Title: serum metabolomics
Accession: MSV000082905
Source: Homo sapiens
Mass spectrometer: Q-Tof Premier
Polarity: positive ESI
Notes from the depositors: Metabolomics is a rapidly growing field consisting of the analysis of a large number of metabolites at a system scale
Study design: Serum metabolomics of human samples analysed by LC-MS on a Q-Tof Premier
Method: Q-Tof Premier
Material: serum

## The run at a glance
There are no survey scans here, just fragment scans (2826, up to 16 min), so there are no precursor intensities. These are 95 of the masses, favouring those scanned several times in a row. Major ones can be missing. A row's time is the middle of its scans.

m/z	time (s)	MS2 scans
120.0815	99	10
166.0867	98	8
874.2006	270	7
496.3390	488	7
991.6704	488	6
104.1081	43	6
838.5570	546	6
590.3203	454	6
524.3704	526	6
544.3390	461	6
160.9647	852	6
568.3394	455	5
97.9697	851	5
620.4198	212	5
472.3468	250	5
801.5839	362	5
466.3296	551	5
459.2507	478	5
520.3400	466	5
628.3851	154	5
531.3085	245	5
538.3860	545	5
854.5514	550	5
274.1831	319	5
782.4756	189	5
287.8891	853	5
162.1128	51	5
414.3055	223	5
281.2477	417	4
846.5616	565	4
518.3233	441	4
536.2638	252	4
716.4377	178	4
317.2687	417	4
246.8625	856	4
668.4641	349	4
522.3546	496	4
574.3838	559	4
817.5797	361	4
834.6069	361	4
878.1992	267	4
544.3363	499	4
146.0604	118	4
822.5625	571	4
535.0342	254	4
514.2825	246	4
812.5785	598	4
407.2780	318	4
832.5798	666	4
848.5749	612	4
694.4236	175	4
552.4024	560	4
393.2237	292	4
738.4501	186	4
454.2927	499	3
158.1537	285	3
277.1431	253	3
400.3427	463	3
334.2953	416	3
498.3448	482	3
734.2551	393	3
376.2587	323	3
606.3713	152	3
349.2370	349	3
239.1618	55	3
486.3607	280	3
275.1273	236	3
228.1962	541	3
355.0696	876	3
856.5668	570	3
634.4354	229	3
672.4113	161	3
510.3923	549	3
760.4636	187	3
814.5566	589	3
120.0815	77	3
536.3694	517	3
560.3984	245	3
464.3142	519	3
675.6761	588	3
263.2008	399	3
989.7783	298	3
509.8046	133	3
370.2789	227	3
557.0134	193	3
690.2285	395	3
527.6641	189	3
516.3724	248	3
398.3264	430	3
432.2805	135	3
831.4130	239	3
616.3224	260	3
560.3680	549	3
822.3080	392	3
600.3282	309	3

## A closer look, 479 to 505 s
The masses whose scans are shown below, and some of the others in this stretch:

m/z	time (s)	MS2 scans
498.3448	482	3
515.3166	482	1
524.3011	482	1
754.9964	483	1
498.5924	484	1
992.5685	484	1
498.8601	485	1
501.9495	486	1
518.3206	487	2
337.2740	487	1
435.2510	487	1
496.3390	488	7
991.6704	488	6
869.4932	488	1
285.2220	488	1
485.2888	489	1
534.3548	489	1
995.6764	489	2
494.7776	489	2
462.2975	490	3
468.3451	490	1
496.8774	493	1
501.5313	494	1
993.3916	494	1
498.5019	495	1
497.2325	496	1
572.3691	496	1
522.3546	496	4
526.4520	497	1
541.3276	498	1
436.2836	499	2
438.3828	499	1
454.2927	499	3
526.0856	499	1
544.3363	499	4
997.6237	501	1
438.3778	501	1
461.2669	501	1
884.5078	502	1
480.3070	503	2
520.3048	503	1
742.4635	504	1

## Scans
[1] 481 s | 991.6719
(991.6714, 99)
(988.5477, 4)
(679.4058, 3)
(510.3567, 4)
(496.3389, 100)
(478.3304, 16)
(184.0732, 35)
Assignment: Ion formula probably C48H101N2O14P2+.
Peak formulas, by exact mass: 184.0732 = C5H15NO4P+ | 991.6714 = C48H101N2O14P2+ precursor

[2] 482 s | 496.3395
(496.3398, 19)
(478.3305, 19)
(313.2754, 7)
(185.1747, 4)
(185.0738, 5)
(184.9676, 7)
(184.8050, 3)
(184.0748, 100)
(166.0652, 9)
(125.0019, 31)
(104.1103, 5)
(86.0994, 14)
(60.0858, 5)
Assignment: Tentative: LPC 16:0 (C24H51NO7P, [M]+).
Peak formulas, by exact mass: 313.2754 = C19H37O3+ | 478.3305 = C24H49NO6P+ (H2O lost) | 496.3398 = C24H51NO7P+ precursor

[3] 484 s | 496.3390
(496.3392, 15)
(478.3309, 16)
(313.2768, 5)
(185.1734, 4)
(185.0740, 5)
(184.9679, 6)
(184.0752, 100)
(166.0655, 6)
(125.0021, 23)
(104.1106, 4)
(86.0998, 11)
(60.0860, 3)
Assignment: Ion formula C24H51NO7P+; adduct and structure open.
Peak formulas, by exact mass: 166.0655 = C12H8N+ | 313.2768 = C19H37O3+ | 478.3309 = C24H49NO6P+ (H2O lost) | 496.3392 = C24H51NO7P+ precursor

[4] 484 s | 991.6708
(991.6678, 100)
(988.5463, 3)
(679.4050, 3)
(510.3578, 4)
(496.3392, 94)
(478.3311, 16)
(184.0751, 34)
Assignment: Ion formula probably C48H101N2O14P2+.

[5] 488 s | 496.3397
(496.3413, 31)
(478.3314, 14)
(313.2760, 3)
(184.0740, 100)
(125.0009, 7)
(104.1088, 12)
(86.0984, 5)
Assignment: Fragments are those of a lysophosphatidylcholine. Mass fits LPC 16:0, C24H50NO7P, as [M+H]+.
Peak formulas, by exact mass: 104.1088 = C5H14NO+ | 125.0009 = C2H6O4P+ | 184.0740 = C5H15NO4P+ | 478.3314 = C24H49NO6P+ (H2O lost) | 496.3413 = C24H51NO7P+ precursor

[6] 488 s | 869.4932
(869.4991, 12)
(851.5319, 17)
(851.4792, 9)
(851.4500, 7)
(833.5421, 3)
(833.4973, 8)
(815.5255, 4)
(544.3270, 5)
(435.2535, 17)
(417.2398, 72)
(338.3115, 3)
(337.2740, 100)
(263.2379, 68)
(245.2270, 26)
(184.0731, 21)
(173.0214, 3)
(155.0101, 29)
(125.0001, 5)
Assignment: Ion formula probably C42H79O14P2+. Another ion of the same compound would help confirm this.
Peak formulas, by exact mass: 125.0001 = C2H6O4P+ | 155.0101 = C3H8O5P+ | 245.2270 = C18H29+ | 263.2379 = C18H31O+ | 337.2740 = C21H37O3+ | 417.2398 = C21H38O6P+ | 869.4991 = C42H79O14P2+ precursor

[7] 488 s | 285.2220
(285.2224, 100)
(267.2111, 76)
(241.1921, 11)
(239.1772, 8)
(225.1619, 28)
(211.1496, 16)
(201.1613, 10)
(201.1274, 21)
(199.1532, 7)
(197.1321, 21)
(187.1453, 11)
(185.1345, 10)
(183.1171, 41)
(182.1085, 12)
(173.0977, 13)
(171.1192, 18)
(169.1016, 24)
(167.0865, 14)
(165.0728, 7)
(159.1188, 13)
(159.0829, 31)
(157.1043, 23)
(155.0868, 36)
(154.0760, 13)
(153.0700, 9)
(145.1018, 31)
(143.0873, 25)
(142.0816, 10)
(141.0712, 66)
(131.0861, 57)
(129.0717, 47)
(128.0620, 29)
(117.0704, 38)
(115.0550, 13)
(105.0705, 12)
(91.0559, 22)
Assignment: Ion formula C20H29O+; adduct and structure open.
Peak formulas, by exact mass: 91.0559 = C7H7+ | 105.0705 = C8H9+ | 115.0550 = C9H7+ | 117.0704 = C9H9+ | 129.0717 = C10H9+ | 131.0861 = C10H11+ | 141.0712 = C11H9+ | 143.0873 = C11H11+ | 145.1018 = C11H13+ | 153.0700 = C12H9+ | 155.0868 = C12H11+ | 159.1188 = C12H15+ | 169.1016 = C13H13+ | 173.0977 = C12H13O+ | 183.1171 = C14H15+ | 185.1345 = C14H17+ | 197.1321 = C15H17+ (C5H12O lost) | 201.1274 = C14H17O+ (C6H12 lost) | 211.1496 = C16H19+ (C4H10O lost) | 267.2111 = C20H27+ (H2O lost) | 285.2224 = C20H29O+ precursor

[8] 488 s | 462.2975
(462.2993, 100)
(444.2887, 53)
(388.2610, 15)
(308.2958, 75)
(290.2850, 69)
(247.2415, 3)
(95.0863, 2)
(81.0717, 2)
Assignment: Likely the lipid LPE O-18:3 (C23H44NO6P, [M+H]+).
Peak formulas, by exact mass: 290.2850 = C20H36N+ | 308.2958 = C20H38NO+ | 388.2610 = C20H39NO4P+ (C3H6O2 lost) | 444.2887 = C23H43NO5P+ (H2O lost) | 462.2993 = C23H45NO6P+ precursor

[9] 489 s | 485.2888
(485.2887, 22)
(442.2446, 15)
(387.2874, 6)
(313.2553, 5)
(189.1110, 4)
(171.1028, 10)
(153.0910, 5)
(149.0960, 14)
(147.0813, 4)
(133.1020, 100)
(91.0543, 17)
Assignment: [M+H]+ of C29H40O6, probably CCCc1ccc(C2OC(C(O)CO)C3OC(c4ccc(CCC)cc4)OC(CCC)C3O2)cc1.
Candidates for C29H40O6 [M+H]+, with the chance of each: CCCc1ccc(C2OC(C(O)CO)C3OC(c4ccc(CCC)cc4)OC(CCC)C3O2)cc1, p=71% | none of these, p=29%
Peak formulas, by exact mass: 91.0543 = C7H7+ benzyl/tropylium | 133.1020 = C10H13+ | 149.0960 = C10H13O+ | 153.0910 = C9H13O2+ | 171.1028 = C9H15O3+ | 313.2553 = C22H33O+ | 485.2887 = C29H41O6+ precursor

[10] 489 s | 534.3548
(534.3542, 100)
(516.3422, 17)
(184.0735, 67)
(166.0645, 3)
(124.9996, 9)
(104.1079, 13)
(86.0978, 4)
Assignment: Fragments are those of a lysophosphatidylcholine. Mass fits LPC 19:2, C27H52NO7P, as [M+H]+.
Peak formulas, by exact mass: 86.0978 = C5H12N+ | 104.1079 = C5H14NO+ | 124.9996 = C2H6O4P+ | 184.0735 = C5H15NO4P+ | 534.3542 = C27H53NO7P+ precursor

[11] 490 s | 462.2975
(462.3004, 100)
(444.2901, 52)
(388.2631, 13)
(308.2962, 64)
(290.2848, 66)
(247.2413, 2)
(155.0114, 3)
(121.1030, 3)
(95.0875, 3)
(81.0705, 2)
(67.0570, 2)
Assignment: Likely the lipid LPE O-18:3 (C23H44NO6P, [M+H]+).
Peak formulas, by exact mass: 290.2848 = C20H36N+ | 308.2962 = C20H38NO+ | 388.2631 = C20H39NO4P+ (C3H6O2 lost) | 444.2901 = C23H43NO5P+ (H2O lost) | 462.3004 = C23H45NO6P+ precursor

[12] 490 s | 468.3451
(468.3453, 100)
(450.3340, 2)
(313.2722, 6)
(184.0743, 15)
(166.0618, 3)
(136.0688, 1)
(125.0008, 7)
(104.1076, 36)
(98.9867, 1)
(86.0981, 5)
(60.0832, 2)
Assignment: Tentatively the lipid LPC O-15:0 (C23H50NO6P, [M+H]+). This scan alone may not settle the call.
Peak formulas, by exact mass: 86.0981 = C5H12N+ | 104.1076 = C5H14NO+ | 125.0008 = C2H6O4P+ | 184.0743 = C5H15NO4P+ | 450.3340 = C23H49NO5P+ (H2O lost) | 468.3453 = C23H51NO6P+ precursor

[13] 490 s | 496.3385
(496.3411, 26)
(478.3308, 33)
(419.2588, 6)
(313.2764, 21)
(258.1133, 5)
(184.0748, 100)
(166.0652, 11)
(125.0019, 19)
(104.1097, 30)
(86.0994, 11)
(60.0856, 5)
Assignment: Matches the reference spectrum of LPC 16:0: C24H50NO7P, ion [M+H]+. The spectrum gives chain length, not branching or attachment site.
Peak formulas, by exact mass: 166.0652 = C12H8N+ | 184.0748 = C5H15NO4P+ | 313.2764 = C19H37O3+ | 419.2588 = C21H40O6P+ | 478.3308 = C24H49NO6P+ (H2O lost) | 496.3411 = C24H51NO7P+ precursor

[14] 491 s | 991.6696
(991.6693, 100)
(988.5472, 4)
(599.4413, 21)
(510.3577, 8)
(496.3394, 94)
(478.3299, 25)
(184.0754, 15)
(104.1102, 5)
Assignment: Elutes with scan 5, and together they fit one molecule, C24H50NO7P, as [M+H]+ there and [2M+H]+ here. So this ion is probably C48H101N2O14P2+.

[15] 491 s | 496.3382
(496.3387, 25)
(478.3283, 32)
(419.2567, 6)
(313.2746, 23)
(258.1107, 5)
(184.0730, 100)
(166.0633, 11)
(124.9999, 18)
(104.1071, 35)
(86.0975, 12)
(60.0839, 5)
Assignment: lysophosphatidylcholine; LPC 16:0; C24H50NO7P; [M+H]+.
Peak formulas, by exact mass: 86.0975 = C5H12N+ | 104.1071 = C5H14NO+ | 124.9999 = C2H6O4P+ | 166.0633 = C5H13NO3P+ | 184.0730 = C5H15NO4P+ | 258.1107 = C8H21NO6P+ | 313.2746 = C19H37O3+ | 419.2567 = C21H40O6P+ | 478.3283 = C24H49NO6P+ (H2O lost) | 496.3387 = C24H51NO7P+ precursor

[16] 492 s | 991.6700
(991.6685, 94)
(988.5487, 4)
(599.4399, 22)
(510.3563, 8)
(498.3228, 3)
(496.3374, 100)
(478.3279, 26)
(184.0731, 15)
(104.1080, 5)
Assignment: Elutes with scan 5, and the two masses fit one molecule, C24H50NO7P, as [M+H]+ there and [2M+H]+ here. So this ion is probably C48H101N2O14P2+.
Peak formulas, by exact mass: 104.1080 = C5H14NO+ | 184.0731 = C5H15NO4P+ | 991.6685 = C48H101N2O14P2+ precursor

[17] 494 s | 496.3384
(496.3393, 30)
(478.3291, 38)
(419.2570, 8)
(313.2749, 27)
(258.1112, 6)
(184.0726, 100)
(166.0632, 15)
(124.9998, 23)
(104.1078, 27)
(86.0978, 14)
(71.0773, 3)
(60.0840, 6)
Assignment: LPC 16:0, C24H50NO7P, [M+H]+; lysophosphatidylcholine by its class-specific fragments.
Peak formulas, by exact mass: 86.0978 = C5H12N+ | 104.1078 = C5H14NO+ | 124.9998 = C2H6O4P+ | 166.0632 = C5H13NO3P+ | 184.0726 = C5H15NO4P+ | 258.1112 = C8H21NO6P+ | 313.2749 = C19H37O3+ | 419.2570 = C21H40O6P+ | 478.3291 = C24H49NO6P+ (H2O lost) | 496.3393 = C24H51NO7P+ precursor

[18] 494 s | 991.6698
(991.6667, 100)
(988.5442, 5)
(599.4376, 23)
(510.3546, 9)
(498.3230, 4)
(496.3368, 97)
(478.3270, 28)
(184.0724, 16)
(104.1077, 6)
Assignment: Comes out with scan 5, and the two masses fit one molecule, C24H50NO7P, as [M+H]+ there and [2M+H]+ here. That would make the ion C48H101N2O14P2+.
Peak formulas, by exact mass: 104.1077 = C5H14NO+ | 991.6667 = C48H101N2O14P2+ precursor

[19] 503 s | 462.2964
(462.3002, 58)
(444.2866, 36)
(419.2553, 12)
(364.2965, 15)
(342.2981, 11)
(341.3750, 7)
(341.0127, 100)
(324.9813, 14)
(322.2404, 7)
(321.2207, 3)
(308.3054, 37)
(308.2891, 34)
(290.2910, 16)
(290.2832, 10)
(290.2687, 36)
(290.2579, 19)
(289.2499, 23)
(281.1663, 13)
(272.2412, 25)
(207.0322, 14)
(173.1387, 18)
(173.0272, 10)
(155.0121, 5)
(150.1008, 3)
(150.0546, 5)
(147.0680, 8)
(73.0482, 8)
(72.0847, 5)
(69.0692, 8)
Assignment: Ion formula C23H45NO6P+; adduct and structure open. Another ion of the same compound would help confirm this.

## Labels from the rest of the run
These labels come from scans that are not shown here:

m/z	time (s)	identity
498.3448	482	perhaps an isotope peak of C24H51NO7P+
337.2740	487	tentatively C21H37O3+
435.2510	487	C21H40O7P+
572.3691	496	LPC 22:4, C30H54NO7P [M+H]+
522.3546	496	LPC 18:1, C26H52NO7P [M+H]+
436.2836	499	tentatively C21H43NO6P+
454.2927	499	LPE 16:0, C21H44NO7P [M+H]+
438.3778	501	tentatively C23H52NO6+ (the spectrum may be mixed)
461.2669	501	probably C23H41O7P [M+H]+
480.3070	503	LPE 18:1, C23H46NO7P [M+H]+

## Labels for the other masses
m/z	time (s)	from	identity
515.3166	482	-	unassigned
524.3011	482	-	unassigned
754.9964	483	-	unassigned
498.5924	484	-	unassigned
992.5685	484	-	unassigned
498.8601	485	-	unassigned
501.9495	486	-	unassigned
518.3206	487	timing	probably [M+Na]+ of the molecule that gives 496.3390 (LPC 16:0)
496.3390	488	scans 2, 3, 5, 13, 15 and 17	LPC 16:0, C24H50NO7P [M+H]+
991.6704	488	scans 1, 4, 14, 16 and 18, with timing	probably [2M+H]+ of the molecule that gives 496.3390 (LPC 16:0)
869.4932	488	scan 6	tentatively C42H79O14P2+
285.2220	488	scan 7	C20H29O+
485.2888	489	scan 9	likely CCCc1ccc(C2OC(C(O)CO)C3OC(c4ccc(CCC)cc4)OC(CCC)C3O2)cc1, C29H40O6 [M+H]+
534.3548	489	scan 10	LPC 19:2, C27H52NO7P [M+H]+
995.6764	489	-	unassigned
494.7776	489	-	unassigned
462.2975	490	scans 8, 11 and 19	likely LPE O-18:3, C23H44NO6P [M+H]+
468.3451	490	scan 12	tentatively LPC O-15:0, C23H50NO6P [M+H]+
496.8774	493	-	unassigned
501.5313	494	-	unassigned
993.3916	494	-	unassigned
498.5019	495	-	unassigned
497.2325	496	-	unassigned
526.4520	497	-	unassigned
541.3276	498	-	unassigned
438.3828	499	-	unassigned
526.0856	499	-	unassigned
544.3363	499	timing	probably [M+Na]+ of the molecule that gives 522.3546 (LPC 18:1)
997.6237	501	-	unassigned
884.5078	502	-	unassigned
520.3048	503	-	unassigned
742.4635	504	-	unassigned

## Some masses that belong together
- At 488 s, 3 masses probably come from one molecule, LPC 16:0 (C24H50NO7P): 496.3390 [M+H]+, 518.3206 [M+Na]+ and 991.6704 [2M+H]+.
- At 496 s, 2 masses probably come from one molecule, LPC 18:1 (C26H52NO7P): 522.3546 [M+H]+ and 544.3363 [M+Na]+.